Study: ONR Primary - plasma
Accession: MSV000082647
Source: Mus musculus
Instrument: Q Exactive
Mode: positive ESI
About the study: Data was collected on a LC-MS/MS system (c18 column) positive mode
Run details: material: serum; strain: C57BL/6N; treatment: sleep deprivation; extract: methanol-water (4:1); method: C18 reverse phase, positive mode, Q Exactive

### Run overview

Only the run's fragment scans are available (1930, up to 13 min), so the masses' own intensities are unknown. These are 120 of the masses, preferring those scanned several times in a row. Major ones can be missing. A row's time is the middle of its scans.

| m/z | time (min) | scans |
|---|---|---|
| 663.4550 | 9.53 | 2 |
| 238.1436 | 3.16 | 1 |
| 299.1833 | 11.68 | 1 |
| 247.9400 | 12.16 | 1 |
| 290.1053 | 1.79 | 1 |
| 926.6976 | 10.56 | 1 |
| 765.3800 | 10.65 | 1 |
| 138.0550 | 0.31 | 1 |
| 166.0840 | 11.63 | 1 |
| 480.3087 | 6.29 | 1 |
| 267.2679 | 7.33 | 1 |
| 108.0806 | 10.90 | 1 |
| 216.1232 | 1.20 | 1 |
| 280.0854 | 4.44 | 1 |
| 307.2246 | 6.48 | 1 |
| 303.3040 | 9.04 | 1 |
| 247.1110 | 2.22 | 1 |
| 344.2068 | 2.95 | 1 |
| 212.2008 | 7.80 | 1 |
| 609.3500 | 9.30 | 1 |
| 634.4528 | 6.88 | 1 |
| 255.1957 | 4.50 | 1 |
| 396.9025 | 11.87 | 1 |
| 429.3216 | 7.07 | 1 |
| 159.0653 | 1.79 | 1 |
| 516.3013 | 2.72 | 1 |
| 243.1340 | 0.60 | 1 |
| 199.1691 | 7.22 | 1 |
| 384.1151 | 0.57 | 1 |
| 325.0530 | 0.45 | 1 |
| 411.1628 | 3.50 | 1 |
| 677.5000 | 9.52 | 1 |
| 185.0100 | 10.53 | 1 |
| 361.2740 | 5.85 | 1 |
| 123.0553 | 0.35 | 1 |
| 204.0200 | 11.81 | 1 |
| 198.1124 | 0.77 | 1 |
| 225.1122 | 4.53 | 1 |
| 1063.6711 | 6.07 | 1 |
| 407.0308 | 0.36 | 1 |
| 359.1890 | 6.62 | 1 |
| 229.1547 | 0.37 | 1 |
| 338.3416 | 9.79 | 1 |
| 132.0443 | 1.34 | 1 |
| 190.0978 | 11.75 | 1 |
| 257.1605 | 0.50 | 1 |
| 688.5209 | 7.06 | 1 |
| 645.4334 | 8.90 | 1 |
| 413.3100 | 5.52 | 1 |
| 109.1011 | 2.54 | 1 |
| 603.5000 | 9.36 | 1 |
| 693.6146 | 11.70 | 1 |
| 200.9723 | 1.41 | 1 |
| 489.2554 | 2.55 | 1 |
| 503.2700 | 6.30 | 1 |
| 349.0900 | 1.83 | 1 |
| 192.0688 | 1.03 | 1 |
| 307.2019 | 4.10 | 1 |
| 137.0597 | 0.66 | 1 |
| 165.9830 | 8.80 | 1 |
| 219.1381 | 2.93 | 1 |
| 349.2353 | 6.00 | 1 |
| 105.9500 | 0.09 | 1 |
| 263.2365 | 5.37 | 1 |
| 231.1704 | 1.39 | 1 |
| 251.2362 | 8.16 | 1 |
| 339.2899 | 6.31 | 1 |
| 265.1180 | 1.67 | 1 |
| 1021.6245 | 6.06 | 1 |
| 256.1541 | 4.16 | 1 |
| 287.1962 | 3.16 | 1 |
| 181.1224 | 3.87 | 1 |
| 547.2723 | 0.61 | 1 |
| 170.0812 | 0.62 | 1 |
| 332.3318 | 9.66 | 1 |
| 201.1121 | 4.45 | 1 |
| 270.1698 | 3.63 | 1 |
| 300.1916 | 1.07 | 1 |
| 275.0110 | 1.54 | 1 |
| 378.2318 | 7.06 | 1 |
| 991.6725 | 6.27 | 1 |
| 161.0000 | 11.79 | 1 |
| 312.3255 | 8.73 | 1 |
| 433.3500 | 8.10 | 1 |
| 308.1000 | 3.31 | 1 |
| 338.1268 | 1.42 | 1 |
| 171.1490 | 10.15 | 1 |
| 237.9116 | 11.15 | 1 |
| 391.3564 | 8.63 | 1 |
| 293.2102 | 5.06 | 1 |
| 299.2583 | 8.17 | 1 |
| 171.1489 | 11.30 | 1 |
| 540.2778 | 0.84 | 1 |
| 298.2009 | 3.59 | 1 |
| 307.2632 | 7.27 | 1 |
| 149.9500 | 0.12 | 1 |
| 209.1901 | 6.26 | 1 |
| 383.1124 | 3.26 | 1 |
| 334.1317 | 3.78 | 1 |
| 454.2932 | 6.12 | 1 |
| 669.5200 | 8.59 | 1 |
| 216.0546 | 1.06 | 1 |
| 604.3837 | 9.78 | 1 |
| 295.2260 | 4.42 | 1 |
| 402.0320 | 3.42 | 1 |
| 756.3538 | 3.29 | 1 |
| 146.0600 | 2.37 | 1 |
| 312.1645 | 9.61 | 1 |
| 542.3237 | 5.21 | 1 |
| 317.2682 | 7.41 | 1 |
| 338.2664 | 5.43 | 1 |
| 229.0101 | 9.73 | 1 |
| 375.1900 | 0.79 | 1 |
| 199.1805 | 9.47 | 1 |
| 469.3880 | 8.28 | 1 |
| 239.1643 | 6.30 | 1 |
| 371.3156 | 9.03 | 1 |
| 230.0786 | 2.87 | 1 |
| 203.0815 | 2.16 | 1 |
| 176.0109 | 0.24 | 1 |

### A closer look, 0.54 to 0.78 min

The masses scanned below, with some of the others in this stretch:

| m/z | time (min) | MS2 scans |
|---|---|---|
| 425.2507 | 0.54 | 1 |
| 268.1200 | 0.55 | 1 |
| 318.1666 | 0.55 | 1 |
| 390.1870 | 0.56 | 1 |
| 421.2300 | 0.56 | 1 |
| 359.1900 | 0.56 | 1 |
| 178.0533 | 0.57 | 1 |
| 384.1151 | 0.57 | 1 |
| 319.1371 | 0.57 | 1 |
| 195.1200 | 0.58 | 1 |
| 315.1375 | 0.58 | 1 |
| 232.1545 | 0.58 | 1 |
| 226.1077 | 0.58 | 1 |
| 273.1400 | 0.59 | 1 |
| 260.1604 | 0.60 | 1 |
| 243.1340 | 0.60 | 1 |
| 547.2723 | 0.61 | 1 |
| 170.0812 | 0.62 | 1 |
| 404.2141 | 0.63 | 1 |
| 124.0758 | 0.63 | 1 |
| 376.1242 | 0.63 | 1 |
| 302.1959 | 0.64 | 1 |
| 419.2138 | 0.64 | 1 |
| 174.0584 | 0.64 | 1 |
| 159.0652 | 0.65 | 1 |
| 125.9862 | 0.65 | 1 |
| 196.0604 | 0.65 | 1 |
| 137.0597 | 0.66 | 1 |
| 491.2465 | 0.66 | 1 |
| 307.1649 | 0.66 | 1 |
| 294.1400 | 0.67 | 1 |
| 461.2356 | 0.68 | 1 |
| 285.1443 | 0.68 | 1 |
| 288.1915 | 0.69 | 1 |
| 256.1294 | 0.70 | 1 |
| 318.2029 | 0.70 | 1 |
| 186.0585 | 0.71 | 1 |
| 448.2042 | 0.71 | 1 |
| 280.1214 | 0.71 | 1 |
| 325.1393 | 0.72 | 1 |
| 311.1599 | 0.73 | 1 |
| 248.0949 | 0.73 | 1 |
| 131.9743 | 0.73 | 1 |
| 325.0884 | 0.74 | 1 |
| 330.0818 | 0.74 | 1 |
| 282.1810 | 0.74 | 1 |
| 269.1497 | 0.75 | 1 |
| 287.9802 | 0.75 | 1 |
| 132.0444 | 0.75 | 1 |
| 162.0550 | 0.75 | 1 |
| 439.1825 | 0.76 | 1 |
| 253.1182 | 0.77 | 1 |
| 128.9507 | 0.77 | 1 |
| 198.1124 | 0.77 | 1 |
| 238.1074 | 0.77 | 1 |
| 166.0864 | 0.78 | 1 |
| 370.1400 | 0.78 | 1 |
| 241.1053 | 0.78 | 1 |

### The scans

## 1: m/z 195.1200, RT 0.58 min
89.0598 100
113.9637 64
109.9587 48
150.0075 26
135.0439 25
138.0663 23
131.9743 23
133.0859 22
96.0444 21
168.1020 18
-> No annotation.

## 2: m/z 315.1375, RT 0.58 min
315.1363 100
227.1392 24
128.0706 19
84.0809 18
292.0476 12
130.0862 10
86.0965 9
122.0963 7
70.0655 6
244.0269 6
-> By mass alone: 130.0862 C6H12NO2+, 128.0706 C6H10NO2+, 122.0963 C8H12N+, 86.0965 C5H12N+, 84.0809 C5H10N+, 70.0655 C4H8N+. Often a marker: 86.0965 (leucine or isoleucine immonium), 84.0809 (lysine or pipecolate immonium), 70.0655 (proline immonium); isomers are possible. Tentative formulas, best first: C14H23N2O4S+, score 0.17.

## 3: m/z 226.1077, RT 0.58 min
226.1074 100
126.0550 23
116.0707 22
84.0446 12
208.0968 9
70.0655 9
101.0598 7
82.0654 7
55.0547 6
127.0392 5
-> Ion C11H16NO4+, likely [M+H]+ of C11H15NO4; structure open. Confidence 0.72.
Annotated peaks:
- 55.0547 = C4H7+
- 70.0655 = C4H8N+
- 82.0654 = C5H8N+
- 84.0446 = C4H6NO+
- 101.0598 = C5H9O2+
- 116.0707 = C5H10NO2+
- 126.0550 = C6H8NO2+
- 127.0392 = C6H7O3+
- 208.0968 = C11H14NO3+
- 226.1074 = C11H16NO4+ precursor

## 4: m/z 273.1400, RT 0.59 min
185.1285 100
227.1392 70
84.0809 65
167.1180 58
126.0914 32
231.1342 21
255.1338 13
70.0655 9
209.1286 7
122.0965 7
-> By mass alone: 167.1180 C9H15N2O+, 126.0914 C7H12NO+, 122.0965 C8H12N+, 84.0809 C5H10N+, 70.0655 C4H8N+. Often a marker: 84.0809 (lysine or pipecolate immonium); isomers are possible.

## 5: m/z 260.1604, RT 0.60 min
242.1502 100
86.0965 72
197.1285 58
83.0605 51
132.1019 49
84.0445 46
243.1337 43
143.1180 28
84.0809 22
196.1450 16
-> The ion is C11H22N3O4+. Confidence 1.00. Likely class: Carboxylic acids and derivatives.
Annotated peaks:
- 83.0605 = C4H7N2+
- 84.0445 = C4H6NO+
- 84.0809 = C5H10N+
- 86.0965 = C5H12N+
- 132.1019 = C6H14NO2+
- 143.1180 = C7H15N2O+
- 196.1450 = C10H18N3O+
- 197.1285 = C10H17N2O2+
- 242.1502 = C11H20N3O3+
- 243.1337 = C11H19N2O4+

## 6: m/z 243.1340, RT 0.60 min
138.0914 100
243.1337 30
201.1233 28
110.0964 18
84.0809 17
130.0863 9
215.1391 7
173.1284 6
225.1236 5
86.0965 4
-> The ion is C11H19N2O4+. Confidence 1.00. Likely class: Carboxylic acids and derivatives.
Annotated peaks:
- 84.0809 = C5H10N+
- 86.0965 = C5H12N+
- 110.0964 = C7H12N+
- 130.0863 = C6H12NO2+
- 138.0914 = C8H12NO+
- 173.1284 = C8H17N2O2+
- 201.1233 = C9H17N2O3+
- 215.1391 = C10H19N2O3+
- 225.1236 = C11H17N2O3+
- 243.1337 = C11H19N2O4+ precursor

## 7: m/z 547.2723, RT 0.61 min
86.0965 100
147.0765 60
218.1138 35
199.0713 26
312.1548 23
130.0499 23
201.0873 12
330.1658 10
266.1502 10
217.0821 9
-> Ion C22H39N6O10+, likely [M+H]+ of C22H38N6O10; structure open. Confidence 1.00. Likely class: Polypeptides.
Annotated peaks:
- 86.0965 = C5H12N+
- 130.0499 = C5H8NO3+
- 147.0765 = C5H11N2O3+
- 199.0713 = C8H11N2O4+
- 201.0873 = C8H13N2O4+
- 217.0821 = C8H13N2O5+
- 218.1138 = C8H16N3O4+
- 266.1502 = C13H20N3O3+
- 312.1548 = C14H22N3O5+
- 330.1658 = C14H24N3O6+

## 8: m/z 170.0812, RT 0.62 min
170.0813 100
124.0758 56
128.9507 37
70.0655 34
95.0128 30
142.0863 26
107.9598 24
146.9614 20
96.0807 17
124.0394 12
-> Tentative composition C8H12NO3+. Confidence 0.71.
Annotated peaks:
- 70.0655 = C4H8N+
- 95.0128 = C5H3O2+
- 96.0807 = C6H10N+
- 124.0394 = C6H6NO2+
- 124.0758 = C7H10NO+
- 142.0863 = C7H12NO2+
- 170.0813 = C8H12NO3+ precursor

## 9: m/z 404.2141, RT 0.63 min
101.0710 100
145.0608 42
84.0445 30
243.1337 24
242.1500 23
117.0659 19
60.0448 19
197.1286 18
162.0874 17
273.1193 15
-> Ion C16H30N5O7+, likely [M+H]+ of C16H29N5O7; structure open. Confidence 0.99.
Candidates for C16H29N5O7 [M+H]+, with the chance of each:
- CC(C)CC(NC(=O)C(CCC(N)=O)NC(=O)CNC(=O)C(N)CO)C(=O)O (in silico), p=0.15
- not listed, p=0.85
Annotated peaks:
- 60.0448 = C2H6NO+
- 84.0445 = C4H6NO+
- 101.0710 = C4H9N2O+
- 117.0659 = C4H9N2O2+
- 145.0608 = C5H9N2O3+
- 162.0874 = C5H12N3O3+
- 197.1286 = C10H17N2O2+
- 242.1500 = C11H20N3O3+
- 243.1337 = C11H19N2O4+
- 273.1193 = C10H17N4O5+

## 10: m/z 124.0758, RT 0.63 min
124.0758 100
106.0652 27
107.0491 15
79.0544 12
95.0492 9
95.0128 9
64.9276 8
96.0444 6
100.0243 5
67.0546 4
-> The ion is C7H10NO+. Confidence 1.00.
Annotated peaks:
- 67.0546 = C5H7+
- 79.0544 = C6H7+
- 95.0492 = C6H7O+
- 96.0444 = C5H6NO+
- 106.0652 = C7H8N+
- 107.0491 = C7H7O+
- 124.0758 = C7H10NO+ precursor

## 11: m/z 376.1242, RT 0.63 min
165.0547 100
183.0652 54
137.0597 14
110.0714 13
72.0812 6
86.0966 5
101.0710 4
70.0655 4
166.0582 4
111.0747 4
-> Ion C15H22NO10+, likely [M+NH4]+ of C15H18O10; structure open. Confidence 0.96. Likely class: Organooxygen compounds.
Candidates for C15H18O10 [M+NH4]+, with the chance of each:
- O=C(O)CCc1cc(O)cc(OC2OC(C(=O)O)C(O)C(O)C2O)c1, p=0.08
- O=C(CCc1cc(O)cc(O)c1)OC1OC(C(=O)O)C(O)C(O)C1O (in silico), p=0.03
- not listed, p=0.89
Annotated peaks:
- 137.0597 = C8H9O2+
- 165.0547 = C9H9O3+
- 183.0652 = C9H11O4+

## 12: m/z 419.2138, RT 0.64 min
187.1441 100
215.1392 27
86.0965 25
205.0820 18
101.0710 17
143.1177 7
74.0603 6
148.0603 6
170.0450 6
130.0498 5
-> Ion C17H31N4O8+, likely [M+H]+ of C17H30N4O8; structure open. Confidence 0.99. Likely class: Polypeptides.
Candidates for C17H30N4O8 [M+H]+, with the chance of each:
- CC(C)CC(NC(=O)C(N)C(C)O)C(=O)NCC(=O)NC(CCC(=O)O)C(=O)O (in silico), p=0.08
- CCC(C)C(NC(=O)C(N)C(C)O)C(=O)NCC(=O)NC(CCC(=O)O)C(=O)O (in silico), p=0.03
- not listed, p=0.89
Annotated peaks:
- 74.0603 = C3H8NO+
- 86.0965 = C5H12N+
- 101.0710 = C4H9N2O+
- 130.0498 = C5H8NO3+
- 143.1177 = C7H15N2O+
- 148.0603 = C5H10NO4+
- 170.0450 = C7H8NO4+
- 187.1441 = C9H19N2O2+
- 205.0820 = C7H13N2O5+
- 215.1392 = C10H19N2O3+

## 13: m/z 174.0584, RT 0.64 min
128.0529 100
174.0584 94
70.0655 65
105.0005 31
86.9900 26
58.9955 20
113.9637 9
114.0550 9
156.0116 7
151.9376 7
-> The ion is best explained as C7H12NO2S+.
Annotated peaks:
- 58.9955 = C2H3S+
- 70.0655 = C4H8N+
- 86.9900 = C3H3OS+
- 105.0005 = C3H5O2S+
- 114.0550 = C5H8NO2+
- 128.0529 = C6H10NS+
- 174.0584 = C7H12NO2S+ precursor

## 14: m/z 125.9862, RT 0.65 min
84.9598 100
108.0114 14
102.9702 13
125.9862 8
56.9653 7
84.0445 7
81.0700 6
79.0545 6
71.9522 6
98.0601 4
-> Likely calcium adduct ion: CaC3H4NO2+. Confidence 0.65.

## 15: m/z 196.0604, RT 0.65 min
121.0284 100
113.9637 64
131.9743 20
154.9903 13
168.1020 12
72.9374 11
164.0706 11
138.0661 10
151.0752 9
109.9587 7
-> The ion is C9H10NO4+.

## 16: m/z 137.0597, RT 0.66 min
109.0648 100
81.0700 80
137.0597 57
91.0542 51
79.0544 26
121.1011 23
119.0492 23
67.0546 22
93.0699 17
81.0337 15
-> The ion is C8H9O2+. Confidence 1.00.
Annotated peaks:
- 67.0546 = C5H7+
- 79.0544 = C6H7+
- 81.0337 = C5H5O+
- 81.0700 = C6H9+
- 91.0542 = C7H7+
- 93.0699 = C7H9+
- 109.0648 = C7H9O+
- 119.0492 = C8H7O+
- 137.0597 = C8H9O2+ precursor

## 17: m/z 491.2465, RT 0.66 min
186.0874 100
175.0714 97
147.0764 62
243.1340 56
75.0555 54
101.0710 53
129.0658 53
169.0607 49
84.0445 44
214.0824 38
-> Ion C19H35N6O9+, likely [M+H]+ of C19H34N6O9; structure open. Confidence 0.97. Likely class: Polypeptides.
Candidates for C19H34N6O9 [M+H]+, with the chance of each:
- CC(C)CC(NC(=O)C(CCC(N)=O)NC(=O)CNC(=O)C(CO)NC(=O)C(N)CO)C(=O)O (in silico), p=0.22
- not listed, p=0.78
Annotated peaks:
- 75.0555 = C2H7N2O+
- 84.0445 = C4H6NO+
- 101.0710 = C4H9N2O+
- 129.0658 = C5H9N2O2+
- 147.0764 = C5H11N2O3+
- 169.0607 = C7H9N2O3+
- 175.0714 = C6H11N2O4+
- 186.0874 = C7H12N3O3+
- 214.0824 = C8H12N3O4+
- 243.1340 = C11H19N2O4+

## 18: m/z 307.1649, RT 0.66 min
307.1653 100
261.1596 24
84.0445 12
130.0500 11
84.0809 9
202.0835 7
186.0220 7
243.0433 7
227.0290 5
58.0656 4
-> Ion C16H23N2O4+, likely [M+H]+ of C16H22N2O4; structure open. Confidence 0.74.
Annotated peaks:
- 58.0656 = C3H8N+
- 84.0445 = C4H6NO+
- 84.0809 = C5H10N+
- 130.0500 = C5H8NO3+
- 261.1596 = C15H21N2O2+
- 307.1653 = C16H23N2O4+ precursor

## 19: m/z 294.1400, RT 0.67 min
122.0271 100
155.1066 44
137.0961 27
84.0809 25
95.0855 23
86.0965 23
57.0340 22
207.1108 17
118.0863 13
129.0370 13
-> By mass alone: 86.0965 C5H12N+, 84.0809 C5H10N+, 57.0340 C3H5O+. Often a marker: 86.0965 (leucine or isoleucine immonium), 84.0809 (lysine or pipecolate immonium); isomers are possible.

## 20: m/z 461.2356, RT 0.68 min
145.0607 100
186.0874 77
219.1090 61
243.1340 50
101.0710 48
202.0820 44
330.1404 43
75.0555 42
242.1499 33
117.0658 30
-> Ion C18H33N6O8+, likely [M+H]+ of C18H32N6O8; structure open. Confidence 0.97.
Candidates for C18H32N6O8 [M+H]+, with the chance of each:
- CC(C)CC(NC(=O)C(CCC(N)=O)NC(=O)CNC(=O)CNC(=O)C(N)CO)C(=O)O (in silico), p=0.13
- not listed, p=0.87
Annotated peaks:
- 75.0555 = C2H7N2O+
- 101.0710 = C4H9N2O+
- 117.0658 = C4H9N2O2+
- 145.0607 = C5H9N2O3+
- 186.0874 = C7H12N3O3+
- 202.0820 = C7H12N3O4+
- 219.1090 = C7H15N4O4+
- 242.1499 = C11H20N3O3+
- 243.1340 = C11H19N2O4+
- 330.1404 = C12H20N5O6+

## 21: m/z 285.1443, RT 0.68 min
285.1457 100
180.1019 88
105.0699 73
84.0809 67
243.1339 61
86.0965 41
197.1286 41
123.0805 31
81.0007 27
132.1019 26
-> The ion is C13H21N2O5+. Confidence 0.95. Likely class: Carboxylic acids and derivatives.
Annotated peaks:
- 84.0809 = C5H10N+
- 86.0965 = C5H12N+
- 105.0699 = C8H9+
- 123.0805 = C8H11O+
- 132.1019 = C6H14NO2+
- 180.1019 = C10H14NO2+
- 197.1286 = C10H17N2O2+
- 243.1339 = C11H19N2O4+
- 285.1457 = C13H21N2O5+ precursor

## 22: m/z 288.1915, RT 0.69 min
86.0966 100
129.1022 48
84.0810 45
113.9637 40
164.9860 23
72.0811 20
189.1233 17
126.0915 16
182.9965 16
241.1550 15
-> Tentative composition C13H26N3O4+. Confidence 0.57.
Annotated peaks:
- 72.0811 = C4H10N+
- 84.0810 = C5H10N+
- 86.0966 = C5H12N+
- 126.0915 = C7H12NO+
- 129.1022 = C6H13N2O+
- 189.1233 = C8H17N2O3+
- 241.1550 = C12H21N2O3+

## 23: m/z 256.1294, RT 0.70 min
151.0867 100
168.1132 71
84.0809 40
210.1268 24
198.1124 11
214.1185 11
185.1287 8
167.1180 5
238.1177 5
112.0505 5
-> Ion C11H18N3O4+, likely [M+H]+ of C11H17N3O4; structure open. Confidence 0.96. Likely class: Carboxylic acids and derivatives.
Candidates for C11H17N3O4 [M+H]+, with the chance of each:
- CC(=O)NC(CCCCNC(=O)CC#N)C(=O)O (in silico), p=0.20
- [C-]#[N+]CC(=O)NCCCCC(NC(C)=O)C(=O)O (in silico), p=0.03
- not listed, p=0.77
Annotated peaks:
- 84.0809 = C5H10N+
- 112.0505 = C4H6N3O+
- 151.0867 = C8H11N2O+
- 167.1180 = C9H15N2O+
- 168.1132 = C8H14N3O+
- 185.1287 = C9H17N2O2+
- 198.1124 = C10H16NO3+
- 214.1185 = C9H16N3O3+
- 238.1177 = C11H16N3O3+

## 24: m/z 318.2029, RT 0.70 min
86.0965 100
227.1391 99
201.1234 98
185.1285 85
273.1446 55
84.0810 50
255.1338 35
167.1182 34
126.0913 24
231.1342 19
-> Precursor loses C2H7N to 273.1446, C3H9NO2 to 227.1391. Tentative formulas, best first: C14H28N3O5+, score 0.75. If right, neutral C14H27N3O5, [M+H]+. Assuming C14H28N3O5+: assigned product ions: 273.1446 C12H21N2O5+, 255.1338 C12H19N2O4+, 231.1342 C10H19N2O4+, 227.1391 C11H19N2O3+, 201.1234 C9H17N2O3+, 185.1285 C9H17N2O2+, 167.1182 C9H15N2O+, 126.0913 C7H12NO+, 86.0965 C5H12N+, 84.0810 C5H10N+.

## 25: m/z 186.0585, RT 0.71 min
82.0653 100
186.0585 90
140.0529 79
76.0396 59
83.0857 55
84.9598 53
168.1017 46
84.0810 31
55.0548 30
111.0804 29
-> Tentative composition C8H12NO2S+. Confidence 0.70. Likely class: Carboxylic acids and derivatives.
Annotated peaks:
- 55.0548 = C4H7+
- 76.0396 = C2H6NO2+
- 82.0653 = C5H8N+
- 83.0857 = C6H11+
- 84.0810 = C5H10N+
- 111.0804 = C7H11O+
- 140.0529 = C7H10NS+
- 186.0585 = C8H12NO2S+ precursor

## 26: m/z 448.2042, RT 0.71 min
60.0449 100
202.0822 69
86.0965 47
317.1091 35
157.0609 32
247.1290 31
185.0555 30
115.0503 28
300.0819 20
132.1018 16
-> Ion C17H30N5O9+, likely [M+H]+ of C17H29N5O9; structure open. Confidence 0.99.
Candidates for C17H29N5O9 [M+H]+, with the chance of each:
- CC(C)CC(NC(=O)C(CC(=O)O)NC(=O)C(CC(N)=O)NC(=O)C(N)CO)C(=O)O (in silico), p=0.13
- CCC(C)C(NC(=O)C(CC(=O)O)NC(=O)C(CC(N)=O)NC(=O)C(N)CO)C(=O)O (in silico), p=0.04
- not listed, p=0.83
Annotated peaks:
- 60.0449 = C2H6NO+
- 86.0965 = C5H12N+
- 115.0503 = C4H7N2O2+
- 132.1018 = C6H14NO2+
- 157.0609 = C6H9N2O3+
- 185.0555 = C7H9N2O4+
- 202.0822 = C7H12N3O4+
- 247.1290 = C10H19N2O5+
- 300.0819 = C11H14N3O7+
- 317.1091 = C11H17N4O7+

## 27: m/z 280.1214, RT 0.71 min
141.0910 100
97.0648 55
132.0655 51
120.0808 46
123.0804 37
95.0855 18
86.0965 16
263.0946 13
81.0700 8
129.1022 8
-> Tentative composition C11H22NO5S+. Confidence 0.87.
Annotated peaks:
- 81.0700 = C6H9+
- 86.0965 = C5H12N+
- 95.0855 = C7H11+
- 97.0648 = C6H9O+
- 120.0808 = C8H10N+
- 123.0804 = C8H11O+
- 132.0655 = C5H10NO3+
- 141.0910 = C8H13O2+
- 263.0946 = C11H19O5S+

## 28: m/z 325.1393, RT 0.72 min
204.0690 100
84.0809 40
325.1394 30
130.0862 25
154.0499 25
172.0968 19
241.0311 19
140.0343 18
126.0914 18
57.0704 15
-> By mass alone: 172.0968 C8H14NO3+, 154.0499 C7H8NO3+, 140.0343 C6H6NO3+, 130.0862 C6H12NO2+, 126.0914 C7H12NO+, 84.0809 C5H10N+, 57.0704 C4H9+. Often a marker: 84.0809 (lysine or pipecolate immonium); isomers are possible. Tentative formulas, best first: C15H21N2O6+, score 0.37.

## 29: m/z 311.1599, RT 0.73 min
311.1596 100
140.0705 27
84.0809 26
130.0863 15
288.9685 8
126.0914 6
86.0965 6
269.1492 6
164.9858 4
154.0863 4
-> Ion C15H23N2O5+, likely [M+H]+ of C15H22N2O5; structure open. Confidence 0.95. Likely class: Carboxylic acids and derivatives.
Candidates for C15H22N2O5 [M+H]+, with the chance of each:
- COc1cn(CCCCC(NC(C)=O)C(=O)O)c(C)cc1=O (in silico), p=0.07
- CCc1c(O)c(=O)ccn1CCCCC(NC(C)=O)C(=O)O (in silico), p=0.03
- not listed, p=0.90
Annotated peaks:
- 84.0809 = C5H10N+
- 86.0965 = C5H12N+
- 126.0914 = C7H12NO+
- 130.0863 = C6H12NO2+
- 140.0705 = C7H10NO2+
- 154.0863 = C8H12NO2+
- 269.1492 = C13H21N2O4+
- 311.1596 = C15H23N2O5+ precursor

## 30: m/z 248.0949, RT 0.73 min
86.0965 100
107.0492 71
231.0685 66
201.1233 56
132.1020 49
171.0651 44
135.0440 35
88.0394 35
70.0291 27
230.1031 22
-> The ion is C10H18NO4S+. Confidence 0.97.
Annotated peaks:
- 107.0492 = C7H7O+
- 135.0440 = C8H7O2+
- 171.0651 = C8H11O4+
- 231.0685 = C10H15O4S+

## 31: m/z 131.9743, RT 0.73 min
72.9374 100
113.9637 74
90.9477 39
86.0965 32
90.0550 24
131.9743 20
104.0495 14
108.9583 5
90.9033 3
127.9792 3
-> Likely inorganic or metal-containing ion. Confidence 0.80.

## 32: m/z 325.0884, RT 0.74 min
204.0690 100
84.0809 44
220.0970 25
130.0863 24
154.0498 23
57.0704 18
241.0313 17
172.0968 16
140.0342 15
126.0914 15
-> Ion C11H21N2O5S2+, likely [M+H]+ of C11H20N2O5S2; structure open. Confidence 0.97. Likely class: Carboxylic acids and derivatives.
Candidates for C11H20N2O5S2 [M+H]+, with the chance of each:
- CCCCC(=O)NC(CSSCC(N)C(=O)O)C(=O)O (in silico), p=0.21
- not listed, p=0.79
Annotated peaks:
- 57.0704 = C4H9+
- 84.0809 = C5H10N+
- 126.0914 = C7H12NO+
- 130.0863 = C6H12NO2+
- 140.0342 = C6H6NO3+
- 154.0498 = C7H8NO3+
- 172.0968 = C8H14NO3+
- 204.0690 = C8H14NO3S+
- 241.0313 = C6H13N2O4S2+

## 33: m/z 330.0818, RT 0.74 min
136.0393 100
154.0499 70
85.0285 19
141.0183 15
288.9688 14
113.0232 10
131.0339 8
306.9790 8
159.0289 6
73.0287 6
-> The ion is C13H16NO9+. Confidence 0.97. Likely class: Organooxygen compounds.
Annotated peaks:
- 73.0287 = C3H5O2+
- 85.0285 = C4H5O2+
- 113.0232 = C5H5O3+
- 131.0339 = C5H7O4+
- 136.0393 = C7H6NO2+
- 141.0183 = C6H5O4+
- 154.0499 = C7H8NO3+
- 159.0289 = C6H7O5+

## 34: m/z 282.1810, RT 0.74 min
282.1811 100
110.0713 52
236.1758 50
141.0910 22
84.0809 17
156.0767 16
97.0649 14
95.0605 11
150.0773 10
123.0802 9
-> Likely 3-(1H-imidazol-5-yl)-2-(octanoylamino)propanoic acid, CCCCCCCC(=O)NC(Cc1cnc[nH]1)C(=O)O or a close isomer (C14H23N3O3, [M+H]+). Confidence 0.83. Likely class: Carboxylic acids and derivatives.
Candidates for C14H23N3O3 [M+H]+, with the chance of each:
- 3-(1H-imidazol-5-yl)-2-(octanoylamino)propanoic acid, CCCCCCCC(=O)NC(Cc1cnc[nH]1)C(=O)O, p=0.21
- not listed, p=0.79
Annotated peaks:
- 84.0809 = C5H10N+
- 95.0605 = C5H7N2+
- 97.0649 = C6H9O+
- 110.0713 = C5H8N3+
- 123.0802 = C8H11O+
- 141.0910 = C8H13O2+
- 156.0767 = C6H10N3O2+
- 236.1758 = C13H22N3O+
- 282.1811 = C14H24N3O3+ precursor

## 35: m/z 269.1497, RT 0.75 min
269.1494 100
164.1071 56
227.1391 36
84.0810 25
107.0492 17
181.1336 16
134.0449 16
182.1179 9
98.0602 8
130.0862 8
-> Tentative composition C13H21N2O4+. Confidence 0.79.
Annotated peaks:
- 84.0810 = C5H10N+
- 98.0602 = C5H8NO+
- 107.0492 = C7H7O+
- 130.0862 = C6H12NO2+
- 134.0449 = C4H8NO4+
- 164.1071 = C10H14NO+
- 181.1336 = C10H17N2O+
- 182.1179 = C10H16NO2+
- 227.1391 = C11H19N2O3+
- 269.1494 = C13H21N2O4+ precursor

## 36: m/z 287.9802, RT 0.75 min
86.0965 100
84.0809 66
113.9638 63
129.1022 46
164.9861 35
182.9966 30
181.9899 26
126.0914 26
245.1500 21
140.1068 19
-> Likely inorganic or metal-containing ion. A better scan would help confirm this. Confidence 0.78.

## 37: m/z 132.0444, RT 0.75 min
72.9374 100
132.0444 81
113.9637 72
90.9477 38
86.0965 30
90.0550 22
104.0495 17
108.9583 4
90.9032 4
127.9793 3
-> Precursor loses CO to 104.0495. By mass alone: 104.0495 C7H6N+.

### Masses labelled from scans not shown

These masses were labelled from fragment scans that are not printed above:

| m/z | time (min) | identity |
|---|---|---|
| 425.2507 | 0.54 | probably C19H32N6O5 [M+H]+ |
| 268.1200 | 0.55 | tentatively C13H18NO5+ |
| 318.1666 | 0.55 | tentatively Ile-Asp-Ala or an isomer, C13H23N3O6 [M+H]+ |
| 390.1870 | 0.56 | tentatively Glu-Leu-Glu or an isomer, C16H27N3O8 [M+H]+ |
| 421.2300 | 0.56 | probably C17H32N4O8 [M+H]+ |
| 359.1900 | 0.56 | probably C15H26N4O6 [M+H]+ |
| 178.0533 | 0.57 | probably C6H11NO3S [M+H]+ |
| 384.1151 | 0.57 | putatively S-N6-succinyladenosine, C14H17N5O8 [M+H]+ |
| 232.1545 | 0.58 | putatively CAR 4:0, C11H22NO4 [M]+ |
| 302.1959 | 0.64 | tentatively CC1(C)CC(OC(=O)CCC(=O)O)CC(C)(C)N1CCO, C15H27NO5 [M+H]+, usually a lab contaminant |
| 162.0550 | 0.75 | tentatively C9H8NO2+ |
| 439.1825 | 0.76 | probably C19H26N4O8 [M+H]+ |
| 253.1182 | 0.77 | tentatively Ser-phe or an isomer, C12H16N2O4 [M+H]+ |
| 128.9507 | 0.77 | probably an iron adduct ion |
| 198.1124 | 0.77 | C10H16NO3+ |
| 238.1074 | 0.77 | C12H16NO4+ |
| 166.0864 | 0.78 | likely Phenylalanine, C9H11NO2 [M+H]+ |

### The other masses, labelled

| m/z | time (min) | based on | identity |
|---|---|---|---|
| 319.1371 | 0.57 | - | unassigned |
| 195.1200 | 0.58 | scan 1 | unassigned |
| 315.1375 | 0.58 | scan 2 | unassigned |
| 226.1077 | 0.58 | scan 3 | probably C11H15NO4 [M+H]+ |
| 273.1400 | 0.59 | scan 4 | unassigned |
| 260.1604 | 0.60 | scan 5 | C11H22N3O4+ |
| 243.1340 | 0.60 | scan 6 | C11H19N2O4+ |
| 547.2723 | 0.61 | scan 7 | probably C22H38N6O10 [M+H]+ |
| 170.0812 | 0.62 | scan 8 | tentatively C8H12NO3+ |
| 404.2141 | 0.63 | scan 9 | probably C16H29N5O7 [M+H]+ |
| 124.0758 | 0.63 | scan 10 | C7H10NO+ |
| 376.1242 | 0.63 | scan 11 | probably C15H18O10 [M+NH4]+ |
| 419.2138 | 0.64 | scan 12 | probably C17H30N4O8 [M+H]+ |
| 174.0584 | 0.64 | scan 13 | C7H12NO2S+ |
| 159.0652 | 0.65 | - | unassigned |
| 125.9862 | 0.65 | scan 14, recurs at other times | probably a calcium adduct ion (perhaps background, or a peak's tail) |
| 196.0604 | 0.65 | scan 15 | probably C9H10NO4+ |
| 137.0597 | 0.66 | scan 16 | C8H9O2+ |
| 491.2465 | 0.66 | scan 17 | probably C19H34N6O9 [M+H]+ |
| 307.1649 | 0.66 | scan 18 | probably C16H22N2O4 [M+H]+ |
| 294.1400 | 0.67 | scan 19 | unassigned |
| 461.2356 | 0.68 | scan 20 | probably C18H32N6O8 [M+H]+ |
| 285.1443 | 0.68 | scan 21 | C13H21N2O5+ |
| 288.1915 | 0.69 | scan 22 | tentatively C13H26N3O4+ |
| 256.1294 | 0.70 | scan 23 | probably C11H17N3O4 [M+H]+ |
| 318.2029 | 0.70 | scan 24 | unassigned |
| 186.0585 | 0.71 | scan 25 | tentatively C8H12NO2S+ |
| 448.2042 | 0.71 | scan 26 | probably C17H29N5O9 [M+H]+ |
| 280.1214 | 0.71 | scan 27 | tentatively C11H22NO5S+ |
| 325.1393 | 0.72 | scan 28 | unassigned |
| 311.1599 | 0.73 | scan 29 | probably C15H22N2O5 [M+H]+ |
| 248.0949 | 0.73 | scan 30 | C10H18NO4S+ |
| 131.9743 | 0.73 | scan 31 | probably an inorganic or metal-containing ion |
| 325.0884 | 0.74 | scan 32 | probably C11H20N2O5S2 [M+H]+ |
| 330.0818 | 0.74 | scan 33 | C13H16NO9+ |
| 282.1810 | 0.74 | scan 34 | likely 3-(1H-imidazol-5-yl)-2-(octanoylamino)propanoic acid or an isomer, C14H23N3O3 [M+H]+ |
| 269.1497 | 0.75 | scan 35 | tentatively C13H21N2O4+ |
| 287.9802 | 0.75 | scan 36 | probably an inorganic or metal-containing ion |
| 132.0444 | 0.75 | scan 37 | unassigned |
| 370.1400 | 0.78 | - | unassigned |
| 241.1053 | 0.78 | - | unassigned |